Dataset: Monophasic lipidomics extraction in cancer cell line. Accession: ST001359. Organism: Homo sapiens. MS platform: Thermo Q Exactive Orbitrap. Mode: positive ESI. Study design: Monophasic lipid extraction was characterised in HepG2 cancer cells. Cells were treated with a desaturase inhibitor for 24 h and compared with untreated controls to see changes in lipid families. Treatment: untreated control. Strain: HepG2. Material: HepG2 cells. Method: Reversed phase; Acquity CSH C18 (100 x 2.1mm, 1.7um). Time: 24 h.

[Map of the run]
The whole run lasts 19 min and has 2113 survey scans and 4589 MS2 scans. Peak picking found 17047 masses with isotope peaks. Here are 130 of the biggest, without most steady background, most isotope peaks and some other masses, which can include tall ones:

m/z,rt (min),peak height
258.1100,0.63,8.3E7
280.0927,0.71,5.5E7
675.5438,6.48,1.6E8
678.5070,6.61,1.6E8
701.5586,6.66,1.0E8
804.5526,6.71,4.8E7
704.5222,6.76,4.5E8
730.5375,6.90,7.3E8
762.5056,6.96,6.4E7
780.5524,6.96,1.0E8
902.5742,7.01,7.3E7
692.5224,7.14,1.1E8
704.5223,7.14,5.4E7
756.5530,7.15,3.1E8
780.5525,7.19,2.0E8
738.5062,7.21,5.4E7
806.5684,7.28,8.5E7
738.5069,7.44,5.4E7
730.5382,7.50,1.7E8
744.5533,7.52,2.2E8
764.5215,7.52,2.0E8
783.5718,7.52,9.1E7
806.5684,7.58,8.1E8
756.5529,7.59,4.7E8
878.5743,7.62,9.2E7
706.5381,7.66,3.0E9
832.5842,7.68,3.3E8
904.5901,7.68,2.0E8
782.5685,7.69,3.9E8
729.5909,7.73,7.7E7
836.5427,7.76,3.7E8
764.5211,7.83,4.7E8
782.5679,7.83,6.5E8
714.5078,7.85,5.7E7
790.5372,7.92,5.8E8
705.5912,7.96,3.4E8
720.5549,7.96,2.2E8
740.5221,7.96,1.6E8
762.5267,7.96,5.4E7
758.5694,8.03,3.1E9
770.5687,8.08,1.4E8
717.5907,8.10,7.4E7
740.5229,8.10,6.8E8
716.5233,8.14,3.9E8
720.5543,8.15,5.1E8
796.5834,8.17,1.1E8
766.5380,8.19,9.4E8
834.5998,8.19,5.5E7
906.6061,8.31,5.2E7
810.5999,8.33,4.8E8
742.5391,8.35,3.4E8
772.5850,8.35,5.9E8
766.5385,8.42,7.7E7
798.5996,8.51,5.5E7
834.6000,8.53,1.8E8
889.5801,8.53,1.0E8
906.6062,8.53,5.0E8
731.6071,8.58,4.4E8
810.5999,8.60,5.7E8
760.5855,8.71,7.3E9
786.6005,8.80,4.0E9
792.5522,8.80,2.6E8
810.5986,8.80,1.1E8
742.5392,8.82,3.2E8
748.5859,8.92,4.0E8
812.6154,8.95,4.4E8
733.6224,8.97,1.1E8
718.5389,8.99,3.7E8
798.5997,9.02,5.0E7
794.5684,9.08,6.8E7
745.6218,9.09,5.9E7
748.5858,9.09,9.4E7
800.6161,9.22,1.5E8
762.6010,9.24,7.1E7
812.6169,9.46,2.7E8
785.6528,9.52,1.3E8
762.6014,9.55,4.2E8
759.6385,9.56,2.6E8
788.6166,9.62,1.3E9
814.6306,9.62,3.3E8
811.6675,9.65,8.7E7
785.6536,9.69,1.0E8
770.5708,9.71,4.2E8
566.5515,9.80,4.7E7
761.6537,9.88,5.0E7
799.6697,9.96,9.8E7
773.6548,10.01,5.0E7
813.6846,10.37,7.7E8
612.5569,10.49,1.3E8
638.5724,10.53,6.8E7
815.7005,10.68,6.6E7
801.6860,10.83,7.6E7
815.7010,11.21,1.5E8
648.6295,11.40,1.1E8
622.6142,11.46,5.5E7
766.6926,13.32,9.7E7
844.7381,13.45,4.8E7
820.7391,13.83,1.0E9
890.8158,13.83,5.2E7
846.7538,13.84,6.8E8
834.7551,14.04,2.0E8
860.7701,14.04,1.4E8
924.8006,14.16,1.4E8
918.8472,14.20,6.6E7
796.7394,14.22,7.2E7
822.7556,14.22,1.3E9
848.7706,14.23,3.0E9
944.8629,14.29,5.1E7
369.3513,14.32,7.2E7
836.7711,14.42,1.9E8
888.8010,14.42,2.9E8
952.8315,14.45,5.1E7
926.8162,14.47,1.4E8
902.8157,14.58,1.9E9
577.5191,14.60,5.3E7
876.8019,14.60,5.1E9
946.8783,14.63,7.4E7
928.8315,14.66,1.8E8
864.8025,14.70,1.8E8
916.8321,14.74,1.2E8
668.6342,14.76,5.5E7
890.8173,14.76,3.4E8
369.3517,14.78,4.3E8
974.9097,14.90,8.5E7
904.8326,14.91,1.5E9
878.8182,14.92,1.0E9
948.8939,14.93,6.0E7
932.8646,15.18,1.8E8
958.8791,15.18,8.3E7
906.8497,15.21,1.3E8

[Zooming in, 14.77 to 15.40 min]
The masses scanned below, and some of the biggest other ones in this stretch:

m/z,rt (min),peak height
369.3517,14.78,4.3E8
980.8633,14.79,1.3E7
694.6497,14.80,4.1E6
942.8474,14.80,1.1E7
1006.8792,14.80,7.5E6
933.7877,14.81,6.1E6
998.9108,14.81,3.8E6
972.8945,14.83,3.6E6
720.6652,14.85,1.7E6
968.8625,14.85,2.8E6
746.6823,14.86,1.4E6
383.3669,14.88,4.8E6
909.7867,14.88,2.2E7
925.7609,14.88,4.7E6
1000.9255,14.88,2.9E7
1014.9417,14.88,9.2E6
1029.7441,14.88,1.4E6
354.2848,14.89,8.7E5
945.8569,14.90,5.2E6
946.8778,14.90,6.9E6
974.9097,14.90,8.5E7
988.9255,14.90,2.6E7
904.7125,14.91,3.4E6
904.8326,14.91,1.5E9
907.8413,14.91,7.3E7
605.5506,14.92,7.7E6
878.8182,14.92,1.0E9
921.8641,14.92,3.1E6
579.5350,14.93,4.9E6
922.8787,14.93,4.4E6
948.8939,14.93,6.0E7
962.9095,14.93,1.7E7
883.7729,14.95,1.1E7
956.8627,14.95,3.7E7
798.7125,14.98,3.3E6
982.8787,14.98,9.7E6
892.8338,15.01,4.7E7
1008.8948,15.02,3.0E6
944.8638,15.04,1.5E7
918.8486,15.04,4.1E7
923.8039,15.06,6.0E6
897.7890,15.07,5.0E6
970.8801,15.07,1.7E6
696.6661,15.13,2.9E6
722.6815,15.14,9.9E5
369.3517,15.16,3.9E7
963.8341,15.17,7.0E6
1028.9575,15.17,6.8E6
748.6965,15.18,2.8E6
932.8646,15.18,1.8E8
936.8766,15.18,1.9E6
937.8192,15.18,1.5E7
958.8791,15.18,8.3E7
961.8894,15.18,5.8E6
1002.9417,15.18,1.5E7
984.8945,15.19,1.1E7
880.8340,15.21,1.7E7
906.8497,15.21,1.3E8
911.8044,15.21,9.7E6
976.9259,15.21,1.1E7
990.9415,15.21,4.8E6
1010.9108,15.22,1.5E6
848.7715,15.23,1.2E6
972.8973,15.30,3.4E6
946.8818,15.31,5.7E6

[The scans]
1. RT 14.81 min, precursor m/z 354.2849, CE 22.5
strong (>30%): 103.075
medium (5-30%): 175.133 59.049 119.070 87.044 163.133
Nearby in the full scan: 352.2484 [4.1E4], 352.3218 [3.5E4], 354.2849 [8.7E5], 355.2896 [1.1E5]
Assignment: Ion C17H40NO6+, likely [M+NH4]+ of C17H36O6; structure open. Likely class: Organooxygen compounds.
Annotated peaks:
59.049 = C3H7O+
87.044 = C4H7O2+
103.075 = C5H11O2+
119.070 = C5H11O3+
163.133 = C8H19O3+
175.133 = C9H19O3+
Candidates for C17H36O6 [M+NH4]+, with the chance of each:
CCCCOCCOCCOCOCCOCCOCCCC, p=0.24
not listed, p=0.76

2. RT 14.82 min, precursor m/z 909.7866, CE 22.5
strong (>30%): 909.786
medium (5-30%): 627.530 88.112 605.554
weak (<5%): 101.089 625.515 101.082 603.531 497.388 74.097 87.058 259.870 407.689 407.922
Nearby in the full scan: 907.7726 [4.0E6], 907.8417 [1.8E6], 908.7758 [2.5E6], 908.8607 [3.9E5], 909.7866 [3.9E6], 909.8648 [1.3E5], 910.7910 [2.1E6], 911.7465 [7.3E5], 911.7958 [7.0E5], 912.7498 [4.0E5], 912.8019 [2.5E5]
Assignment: Ion formula C57H106NaO6+; adduct and structure open. A better scan would help confirm this.

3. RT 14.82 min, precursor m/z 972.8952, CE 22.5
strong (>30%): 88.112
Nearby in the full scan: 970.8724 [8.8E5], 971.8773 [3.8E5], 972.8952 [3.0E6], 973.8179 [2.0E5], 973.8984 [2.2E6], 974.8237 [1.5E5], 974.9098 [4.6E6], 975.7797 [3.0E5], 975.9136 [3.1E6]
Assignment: Ion formula C62H118NO6+; adduct and structure open. Likely class: Glycerolipids.

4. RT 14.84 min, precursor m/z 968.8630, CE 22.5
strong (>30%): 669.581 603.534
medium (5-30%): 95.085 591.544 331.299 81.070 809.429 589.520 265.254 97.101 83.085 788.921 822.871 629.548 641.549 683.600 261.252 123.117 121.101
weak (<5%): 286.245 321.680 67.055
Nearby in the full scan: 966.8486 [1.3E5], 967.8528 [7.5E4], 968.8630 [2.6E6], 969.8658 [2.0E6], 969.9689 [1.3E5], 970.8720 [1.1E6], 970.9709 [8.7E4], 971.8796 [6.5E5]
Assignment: Ion C62H114NO6+, likely [M+NH4]+ of C62H110O6; structure open.
Annotated peaks:
67.055 = C5H7+
81.070 = C6H9+
83.085 = C6H11+
95.085 = C7H11+
97.101 = C7H13+
121.101 = C9H13+
123.117 = C9H15+
265.254 = C18H33O+
331.299 = C23H39O+
589.520 = C38H69O4+
603.534 = C39H71O4+
629.548 = C41H73O4+
641.549 = C42H73O4+
669.581 = C44H77O4+
683.600 = C45H79O4+

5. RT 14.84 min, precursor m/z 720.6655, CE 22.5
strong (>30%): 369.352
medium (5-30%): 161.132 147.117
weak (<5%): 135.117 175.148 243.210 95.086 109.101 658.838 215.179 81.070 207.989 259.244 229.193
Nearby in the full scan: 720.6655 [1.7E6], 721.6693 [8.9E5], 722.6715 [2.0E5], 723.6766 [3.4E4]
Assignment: [M+NH4]+ of CE 22:3, C49H82O2 (rule-based lipid annotation). The chain is known only by its carbons and double bonds.
Annotated peaks:
135.117 = C10H15+
147.117 = C11H15+
161.132 = C12H17+
369.352 = C27H45+

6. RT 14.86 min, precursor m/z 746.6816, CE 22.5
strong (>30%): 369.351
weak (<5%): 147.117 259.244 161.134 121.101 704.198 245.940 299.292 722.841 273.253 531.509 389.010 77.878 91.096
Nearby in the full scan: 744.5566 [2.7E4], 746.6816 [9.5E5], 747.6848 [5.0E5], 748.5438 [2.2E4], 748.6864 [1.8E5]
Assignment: Level 3: CE 24:4 | C51H84O2 | [M+NH4]+.
Annotated peaks:
147.117 = C11H15+
369.351 = C27H45+

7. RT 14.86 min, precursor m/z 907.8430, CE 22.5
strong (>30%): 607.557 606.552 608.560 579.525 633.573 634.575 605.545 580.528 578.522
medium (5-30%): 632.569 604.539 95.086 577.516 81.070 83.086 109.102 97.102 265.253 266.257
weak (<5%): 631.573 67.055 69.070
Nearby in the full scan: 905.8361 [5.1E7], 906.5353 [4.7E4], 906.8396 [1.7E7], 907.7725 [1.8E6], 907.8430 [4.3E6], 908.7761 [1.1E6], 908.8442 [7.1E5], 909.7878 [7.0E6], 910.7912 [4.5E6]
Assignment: Ion formula C56H111N2O6+; adduct and structure open. This ion alone may not settle the call.
Annotated peaks:
81.070 = C6H9+
83.086 = C6H11+
95.086 = C7H11+
97.102 = C7H13+
109.102 = C8H13+
265.253 = C18H33O+
580.528 = C36H70NO4+
605.545 = C34H73N2O6+
608.560 = C38H74NO4+
634.575 = C40H76NO4+

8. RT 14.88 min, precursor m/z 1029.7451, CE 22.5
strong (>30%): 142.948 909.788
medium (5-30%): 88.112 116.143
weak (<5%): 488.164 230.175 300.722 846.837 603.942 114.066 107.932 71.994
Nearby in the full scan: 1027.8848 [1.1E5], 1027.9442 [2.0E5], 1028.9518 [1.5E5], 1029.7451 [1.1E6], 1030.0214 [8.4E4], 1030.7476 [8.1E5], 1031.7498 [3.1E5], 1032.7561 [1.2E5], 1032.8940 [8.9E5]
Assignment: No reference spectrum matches. Formula: undetermined. Small ions: 116.143 C7H18N+, 88.112 C5H14N+.

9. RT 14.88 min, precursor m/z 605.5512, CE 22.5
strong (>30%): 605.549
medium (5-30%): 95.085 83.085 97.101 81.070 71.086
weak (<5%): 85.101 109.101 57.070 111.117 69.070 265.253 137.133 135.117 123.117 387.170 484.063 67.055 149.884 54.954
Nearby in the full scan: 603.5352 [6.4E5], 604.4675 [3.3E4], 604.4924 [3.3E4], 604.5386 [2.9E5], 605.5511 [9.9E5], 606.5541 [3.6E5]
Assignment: Tentative composition C39H73O4+.
Annotated peaks:
57.070 = C4H9+
67.055 = C5H7+
69.070 = C5H9+
71.086 = C5H11+
81.070 = C6H9+
83.085 = C6H11+
85.101 = C6H13+
95.085 = C7H11+
97.101 = C7H13+
109.101 = C8H13+
111.117 = C8H15+
123.117 = C9H15+
135.117 = C10H15+
137.133 = C10H17+
265.253 = C18H33O+
605.549 = C39H73O4+ precursor

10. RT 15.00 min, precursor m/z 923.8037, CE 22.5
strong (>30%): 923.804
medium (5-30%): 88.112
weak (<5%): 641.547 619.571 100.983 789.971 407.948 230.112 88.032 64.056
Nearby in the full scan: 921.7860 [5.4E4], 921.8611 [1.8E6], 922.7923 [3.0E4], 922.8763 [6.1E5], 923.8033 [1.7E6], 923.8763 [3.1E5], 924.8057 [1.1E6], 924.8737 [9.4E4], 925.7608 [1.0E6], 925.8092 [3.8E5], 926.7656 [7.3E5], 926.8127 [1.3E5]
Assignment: Ion formula C58H108NaO6+; adduct and structure open. This ion alone may not settle the call.

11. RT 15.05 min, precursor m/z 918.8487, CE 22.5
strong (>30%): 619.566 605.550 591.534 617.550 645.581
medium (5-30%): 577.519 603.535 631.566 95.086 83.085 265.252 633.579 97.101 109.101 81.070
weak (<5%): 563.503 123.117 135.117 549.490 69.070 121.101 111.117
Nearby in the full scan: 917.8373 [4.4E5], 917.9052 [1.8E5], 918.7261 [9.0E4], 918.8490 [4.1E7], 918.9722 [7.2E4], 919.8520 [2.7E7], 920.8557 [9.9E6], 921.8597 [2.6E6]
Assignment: Lipid: TG 55:2 (C58H108O6, [M+NH4]+).
Annotated peaks:
81.070 = C6H9+
83.085 = C6H11+
95.086 = C7H11+
97.101 = C7H13+
109.101 = C8H13+
265.252 = C18H33O+
563.503 = C36H67O4+
577.519 = C37H69O4+
591.534 = C38H71O4+
603.535 = C39H71O4+
605.550 = C39H73O4+
617.550 = C40H73O4+
619.566 = C40H75O4+
631.566 = C41H75O4+
633.579 = C41H77O4+
645.581 = C42H77O4+

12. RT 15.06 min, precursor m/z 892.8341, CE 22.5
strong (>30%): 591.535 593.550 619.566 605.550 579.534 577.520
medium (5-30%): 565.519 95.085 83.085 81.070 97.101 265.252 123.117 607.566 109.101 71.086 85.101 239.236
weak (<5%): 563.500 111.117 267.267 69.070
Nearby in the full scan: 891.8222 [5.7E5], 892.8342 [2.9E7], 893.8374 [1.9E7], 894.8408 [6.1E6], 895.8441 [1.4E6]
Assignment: [M+NH4]+ of TG 53:1, C56H106O6 (rule-based lipid annotation).
Annotated peaks:
71.086 = C5H11+
81.070 = C6H9+
83.085 = C6H11+
85.101 = C6H13+
95.085 = C7H11+
97.101 = C7H13+
109.101 = C8H13+
111.117 = C8H15+
123.117 = C9H15+
239.236 = C16H31O+
265.252 = C18H33O+
267.267 = C18H35O+
563.500 = C36H67O4+
565.519 = C36H69O4+
577.520 = C37H69O4+
579.534 = C37H71O4+
591.535 = C38H71O4+
593.550 = C38H73O4+
605.550 = C39H73O4+
607.566 = C39H75O4+
619.566 = C40H75O4+

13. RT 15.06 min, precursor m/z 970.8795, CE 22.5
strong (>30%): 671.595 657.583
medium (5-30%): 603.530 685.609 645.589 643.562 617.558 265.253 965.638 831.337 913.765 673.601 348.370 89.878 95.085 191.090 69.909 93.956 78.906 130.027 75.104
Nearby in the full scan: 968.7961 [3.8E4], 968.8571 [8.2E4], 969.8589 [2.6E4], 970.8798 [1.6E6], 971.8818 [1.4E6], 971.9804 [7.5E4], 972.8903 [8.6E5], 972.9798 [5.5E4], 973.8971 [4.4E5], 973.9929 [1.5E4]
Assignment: Lipid: TG 59:4 (C62H112O6, [M+NH4]+).
Annotated peaks:
95.085 = C7H11+
265.253 = C18H33O+
643.562 = C42H75O4+
657.583 = C43H77O4+
671.595 = C44H79O4+
685.609 = C45H81O4+

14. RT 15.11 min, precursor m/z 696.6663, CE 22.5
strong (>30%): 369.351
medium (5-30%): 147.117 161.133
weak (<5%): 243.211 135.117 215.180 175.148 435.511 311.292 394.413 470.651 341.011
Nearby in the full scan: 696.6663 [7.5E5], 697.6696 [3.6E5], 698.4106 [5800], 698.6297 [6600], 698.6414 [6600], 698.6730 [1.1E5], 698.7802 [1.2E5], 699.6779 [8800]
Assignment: Level 3: CE 20:1 | C47H82O2 | [M+NH4]+.
Annotated peaks:
147.117 = C11H15+
161.133 = C12H17+
369.351 = C27H45+

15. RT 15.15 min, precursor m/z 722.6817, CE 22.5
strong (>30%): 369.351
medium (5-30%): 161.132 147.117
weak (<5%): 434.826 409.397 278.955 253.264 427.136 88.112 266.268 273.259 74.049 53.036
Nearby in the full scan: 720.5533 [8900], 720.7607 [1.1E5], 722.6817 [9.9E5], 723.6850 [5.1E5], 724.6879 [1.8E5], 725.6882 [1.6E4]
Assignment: Lipid: CE 22:2 (C49H84O2, [M+NH4]+).
Annotated peaks:
147.117 = C11H15+
161.132 = C12H17+
369.351 = C27H45+

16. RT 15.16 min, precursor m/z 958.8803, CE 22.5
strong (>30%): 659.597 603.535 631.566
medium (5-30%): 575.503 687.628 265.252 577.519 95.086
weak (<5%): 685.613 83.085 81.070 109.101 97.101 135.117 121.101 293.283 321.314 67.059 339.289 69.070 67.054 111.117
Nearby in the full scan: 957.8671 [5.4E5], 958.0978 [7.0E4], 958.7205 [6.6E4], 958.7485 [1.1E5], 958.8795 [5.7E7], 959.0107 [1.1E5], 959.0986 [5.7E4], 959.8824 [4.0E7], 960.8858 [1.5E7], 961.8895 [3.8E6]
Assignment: [M+NH4]+ of TG 58:3, C61H112O6 (rule-based lipid annotation).
Annotated peaks:
81.070 = C6H9+
83.085 = C6H11+
95.086 = C7H11+
265.252 = C18H33O+
575.503 = C37H67O4+
577.519 = C37H69O4+
603.535 = C39H71O4+
631.566 = C41H75O4+
659.597 = C43H79O4+
685.613 = C45H81O4+
687.628 = C45H83O4+

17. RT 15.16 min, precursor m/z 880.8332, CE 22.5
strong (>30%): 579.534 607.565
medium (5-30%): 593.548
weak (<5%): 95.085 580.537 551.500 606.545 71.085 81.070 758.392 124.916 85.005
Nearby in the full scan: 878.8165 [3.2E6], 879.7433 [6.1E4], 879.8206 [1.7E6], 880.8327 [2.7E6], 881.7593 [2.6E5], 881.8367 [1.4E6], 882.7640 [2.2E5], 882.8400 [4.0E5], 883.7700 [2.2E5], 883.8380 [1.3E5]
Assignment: [M+NH4]+ of TG 52:0, C55H106O6 (rule-based lipid annotation).
Annotated peaks:
95.085 = C7H11+
579.534 = C37H71O4+
593.548 = C38H73O4+
607.565 = C39H75O4+

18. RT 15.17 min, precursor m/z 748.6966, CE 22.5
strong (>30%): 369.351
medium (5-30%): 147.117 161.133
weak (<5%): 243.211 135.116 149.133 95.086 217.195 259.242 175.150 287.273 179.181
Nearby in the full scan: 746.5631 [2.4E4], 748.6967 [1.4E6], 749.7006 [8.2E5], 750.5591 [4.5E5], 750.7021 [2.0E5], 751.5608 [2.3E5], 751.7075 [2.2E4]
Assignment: Lipid: CE 24:3 (C51H86O2, [M+NH4]+).
Annotated peaks:
147.117 = C11H15+
161.133 = C12H17+
369.351 = C27H45+

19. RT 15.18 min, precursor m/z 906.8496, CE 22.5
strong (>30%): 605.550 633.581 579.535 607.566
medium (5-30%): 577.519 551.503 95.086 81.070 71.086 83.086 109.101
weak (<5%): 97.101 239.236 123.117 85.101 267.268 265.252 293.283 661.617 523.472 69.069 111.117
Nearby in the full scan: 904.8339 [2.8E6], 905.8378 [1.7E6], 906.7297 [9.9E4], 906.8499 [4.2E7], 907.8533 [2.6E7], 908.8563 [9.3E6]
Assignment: Lipid: TG 54:1 (C57H108O6, [M+NH4]+).
Annotated peaks:
71.086 = C5H11+
81.070 = C6H9+
83.086 = C6H11+
95.086 = C7H11+
97.101 = C7H13+
109.101 = C8H13+
239.236 = C16H31O+
551.503 = C35H67O4+
577.519 = C37H69O4+
579.535 = C37H71O4+
605.550 = C39H73O4+
607.566 = C39H75O4+
633.581 = C41H77O4+

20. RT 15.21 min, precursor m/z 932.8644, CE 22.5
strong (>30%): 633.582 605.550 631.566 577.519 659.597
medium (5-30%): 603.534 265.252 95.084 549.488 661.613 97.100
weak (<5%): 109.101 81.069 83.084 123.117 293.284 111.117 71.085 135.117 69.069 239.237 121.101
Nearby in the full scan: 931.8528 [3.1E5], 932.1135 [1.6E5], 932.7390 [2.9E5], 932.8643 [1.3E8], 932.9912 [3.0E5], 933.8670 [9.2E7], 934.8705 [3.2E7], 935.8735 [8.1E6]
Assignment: Level 3: TG 56:2 | C59H110O6 | [M+NH4]+.
Annotated peaks:
81.069 = C6H9+
109.101 = C8H13+
265.252 = C18H33O+
549.488 = C35H65O4+
577.519 = C37H69O4+
603.534 = C39H71O4+
605.550 = C39H73O4+
631.566 = C41H75O4+
633.582 = C41H77O4+
659.597 = C43H79O4+
661.613 = C43H81O4+

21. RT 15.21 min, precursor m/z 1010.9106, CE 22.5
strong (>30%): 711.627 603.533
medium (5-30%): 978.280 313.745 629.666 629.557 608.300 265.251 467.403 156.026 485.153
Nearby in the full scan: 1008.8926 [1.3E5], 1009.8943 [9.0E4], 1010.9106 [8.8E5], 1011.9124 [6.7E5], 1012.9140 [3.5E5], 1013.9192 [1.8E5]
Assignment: Level 3: TG 62:5 | C65H116O6 | [M+NH4]+.
Annotated peaks:
265.251 = C18H33O+
603.533 = C39H71O4+
711.627 = C47H83O4+

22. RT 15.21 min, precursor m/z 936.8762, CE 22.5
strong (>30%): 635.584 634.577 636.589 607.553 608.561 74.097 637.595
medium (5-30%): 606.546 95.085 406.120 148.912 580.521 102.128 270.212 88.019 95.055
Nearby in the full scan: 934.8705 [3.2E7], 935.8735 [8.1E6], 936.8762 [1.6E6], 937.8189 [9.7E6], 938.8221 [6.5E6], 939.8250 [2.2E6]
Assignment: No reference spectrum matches. Formula: undetermined. Small ions: 102.128 C6H16N+, 95.085 C7H11+, 74.097 C4H12N+.

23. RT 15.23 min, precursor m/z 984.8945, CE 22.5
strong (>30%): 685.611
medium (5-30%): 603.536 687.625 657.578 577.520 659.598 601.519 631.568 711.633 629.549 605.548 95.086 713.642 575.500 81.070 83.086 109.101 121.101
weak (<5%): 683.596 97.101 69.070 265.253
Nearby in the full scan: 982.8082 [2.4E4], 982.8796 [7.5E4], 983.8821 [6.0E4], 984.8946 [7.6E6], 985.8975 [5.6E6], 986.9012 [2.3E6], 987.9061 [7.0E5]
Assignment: [M+NH4]+ of TG 60:4, C63H114O6 (rule-based lipid annotation).
Annotated peaks:
81.070 = C6H9+
83.086 = C6H11+
95.086 = C7H11+
109.101 = C8H13+
121.101 = C9H13+
575.500 = C37H67O4+
577.520 = C37H69O4+
601.519 = C39H69O4+
603.536 = C39H71O4+
605.548 = C39H73O4+
629.549 = C41H73O4+
631.568 = C41H75O4+
657.578 = C43H77O4+
659.598 = C43H79O4+
683.596 = C45H79O4+
685.611 = C45H81O4+
687.625 = C45H83O4+
711.633 = C47H83O4+
713.642 = C47H85O4+

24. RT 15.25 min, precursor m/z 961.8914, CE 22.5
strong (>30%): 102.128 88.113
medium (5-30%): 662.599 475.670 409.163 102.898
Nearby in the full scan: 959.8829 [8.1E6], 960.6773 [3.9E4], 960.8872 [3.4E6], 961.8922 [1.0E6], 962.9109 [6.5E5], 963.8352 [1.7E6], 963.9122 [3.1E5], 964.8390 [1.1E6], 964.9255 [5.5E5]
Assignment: Ion formula C60H117N2O6+; adduct and structure open. This ion alone may not settle the call.
Annotated peaks:
88.113 = C5H14N+
102.128 = C6H16N+
662.599 = C41H78N2O4+•

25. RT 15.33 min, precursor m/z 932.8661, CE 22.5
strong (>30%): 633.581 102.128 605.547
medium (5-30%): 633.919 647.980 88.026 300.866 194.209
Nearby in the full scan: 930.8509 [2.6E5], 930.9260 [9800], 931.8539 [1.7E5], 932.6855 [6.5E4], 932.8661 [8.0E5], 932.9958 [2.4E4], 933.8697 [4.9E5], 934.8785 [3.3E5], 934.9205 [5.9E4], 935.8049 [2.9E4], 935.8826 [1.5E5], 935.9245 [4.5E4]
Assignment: Ion formula C59H114NO6+; adduct and structure open.
Annotated peaks:
605.547 = C39H73O4+
633.581 = C41H77O4+

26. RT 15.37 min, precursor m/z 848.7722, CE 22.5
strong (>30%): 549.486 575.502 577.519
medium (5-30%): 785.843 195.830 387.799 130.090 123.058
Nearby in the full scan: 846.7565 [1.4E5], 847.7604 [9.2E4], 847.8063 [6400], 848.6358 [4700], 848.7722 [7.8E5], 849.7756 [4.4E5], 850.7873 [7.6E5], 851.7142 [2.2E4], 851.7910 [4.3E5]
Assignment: [M+NH4]+ of TG 50:2, C53H98O6 (rule-based lipid annotation).
Annotated peaks:
549.486 = C35H65O4+
575.502 = C37H67O4+
577.519 = C37H69O4+

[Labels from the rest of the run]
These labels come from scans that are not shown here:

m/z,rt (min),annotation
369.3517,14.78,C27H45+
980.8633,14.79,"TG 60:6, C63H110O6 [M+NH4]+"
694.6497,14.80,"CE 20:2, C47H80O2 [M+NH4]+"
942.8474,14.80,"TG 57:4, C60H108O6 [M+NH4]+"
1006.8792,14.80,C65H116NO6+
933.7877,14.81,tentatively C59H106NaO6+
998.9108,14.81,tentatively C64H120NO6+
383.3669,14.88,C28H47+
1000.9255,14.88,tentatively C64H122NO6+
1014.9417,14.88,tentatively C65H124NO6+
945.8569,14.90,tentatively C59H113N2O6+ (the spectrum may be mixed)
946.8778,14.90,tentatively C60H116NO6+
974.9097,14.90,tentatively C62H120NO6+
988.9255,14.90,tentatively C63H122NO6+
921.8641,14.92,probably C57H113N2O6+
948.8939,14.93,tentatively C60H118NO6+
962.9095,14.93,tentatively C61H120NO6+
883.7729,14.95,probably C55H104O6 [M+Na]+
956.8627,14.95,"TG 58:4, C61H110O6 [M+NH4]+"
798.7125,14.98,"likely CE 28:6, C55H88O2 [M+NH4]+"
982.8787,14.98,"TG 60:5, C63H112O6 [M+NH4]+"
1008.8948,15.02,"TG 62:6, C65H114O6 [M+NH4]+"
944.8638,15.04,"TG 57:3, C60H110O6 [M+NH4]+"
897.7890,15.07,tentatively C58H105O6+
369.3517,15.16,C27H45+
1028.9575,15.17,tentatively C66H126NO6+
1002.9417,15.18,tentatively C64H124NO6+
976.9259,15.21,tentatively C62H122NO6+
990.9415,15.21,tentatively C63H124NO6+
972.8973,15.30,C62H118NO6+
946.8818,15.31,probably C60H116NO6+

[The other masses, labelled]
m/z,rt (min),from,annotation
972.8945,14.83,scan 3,C62H118NO6+
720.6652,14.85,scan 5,"CE 22:3, C49H82O2 [M+NH4]+"
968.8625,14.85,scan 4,probably C62H110O6 [M+NH4]+
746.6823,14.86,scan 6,"CE 24:4, C51H84O2 [M+NH4]+"
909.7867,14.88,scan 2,"probably C57H106NaO6+, which with 904.8326 and 925.7609 fits [M+Na]+ of C57H106O6"
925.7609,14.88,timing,probably [M+K]+ of the molecule that gives 909.7867 (C57H106O6)
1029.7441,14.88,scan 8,unassigned
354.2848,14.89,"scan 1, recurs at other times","probably C17H36O6 [M+NH4]+ (perhaps background, or a peak's tail)"
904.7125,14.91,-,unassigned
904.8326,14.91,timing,probably [M+NH4]+ of the molecule that gives 909.7867 (C57H106O6)
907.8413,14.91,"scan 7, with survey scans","probably an isotope peak of 904.8326, and not the ion that its scan alone suggests"
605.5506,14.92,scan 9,tentatively C39H73O4+
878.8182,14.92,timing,probably [M+NH4]+ of the molecule that gives 883.7729 (C55H104O6)
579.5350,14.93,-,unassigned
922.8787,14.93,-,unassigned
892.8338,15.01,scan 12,"TG 53:1, C56H106O6 [M+NH4]+"
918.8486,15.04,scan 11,"TG 55:2, C58H108O6 [M+NH4]+"
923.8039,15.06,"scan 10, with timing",probably [M+Na]+ of the molecule that gives 918.8486 (TG 55:2)
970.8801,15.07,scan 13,"TG 59:4, C62H112O6 [M+NH4]+"
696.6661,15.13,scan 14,"CE 20:1, C47H82O2 [M+NH4]+"
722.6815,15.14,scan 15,"CE 22:2, C49H84O2 [M+NH4]+"
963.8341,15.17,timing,probably [M+Na]+ of the molecule that gives 958.8791 (TG 58:3)
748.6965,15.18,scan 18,"CE 24:3, C51H86O2 [M+NH4]+"
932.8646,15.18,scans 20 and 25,"TG 56:2, C59H110O6 [M+NH4]+"
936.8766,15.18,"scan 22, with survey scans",probably an isotope peak of 932.8646
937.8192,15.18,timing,probably [M+Na]+ of the molecule that gives 932.8646 (TG 56:2)
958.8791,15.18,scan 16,"TG 58:3, C61H112O6 [M+NH4]+"
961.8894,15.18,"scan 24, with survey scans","probably an isotope peak of 958.8791, and not the ion that its scan alone suggests"
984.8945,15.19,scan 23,"TG 60:4, C63H114O6 [M+NH4]+"
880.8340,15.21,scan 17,"TG 52:0, C55H106O6 [M+NH4]+"
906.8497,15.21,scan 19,"TG 54:1, C57H108O6 [M+NH4]+"
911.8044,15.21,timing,probably [M+Na]+ of the molecule that gives 906.8497 (TG 54:1)
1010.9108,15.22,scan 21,"TG 62:5, C65H116O6 [M+NH4]+"
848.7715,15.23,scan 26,"TG 50:2, C53H98O6 [M+NH4]+"

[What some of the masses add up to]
- At 14.88 min, 3 masses probably come from one molecule, C57H106O6: 909.7867 [M+Na]+, 904.8326 [M+NH4]+ and 925.7609 [M+K]+.
- At 14.95 min, 2 masses probably come from one molecule, C55H104O6: 883.7729 [M+Na]+ and 878.8182 [M+NH4]+.
- At 15.04 min, 2 masses probably come from one molecule, TG 55:2 (C58H108O6): 918.8486 [M+NH4]+ and 923.8039 [M+Na]+.
- At 15.18 min, 2 masses probably come from one molecule, TG 56:2 (C59H110O6): 932.8646 [M+NH4]+ and 937.8192 [M+Na]+.
- At 15.18 min, 2 masses probably come from one molecule, TG 58:3 (C61H112O6): 958.8791 [M+NH4]+ and 963.8341 [M+Na]+.
- At 15.21 min, 2 masses probably come from one molecule, TG 54:1 (C57H108O6): 906.8497 [M+NH4]+ and 911.8044 [M+Na]+.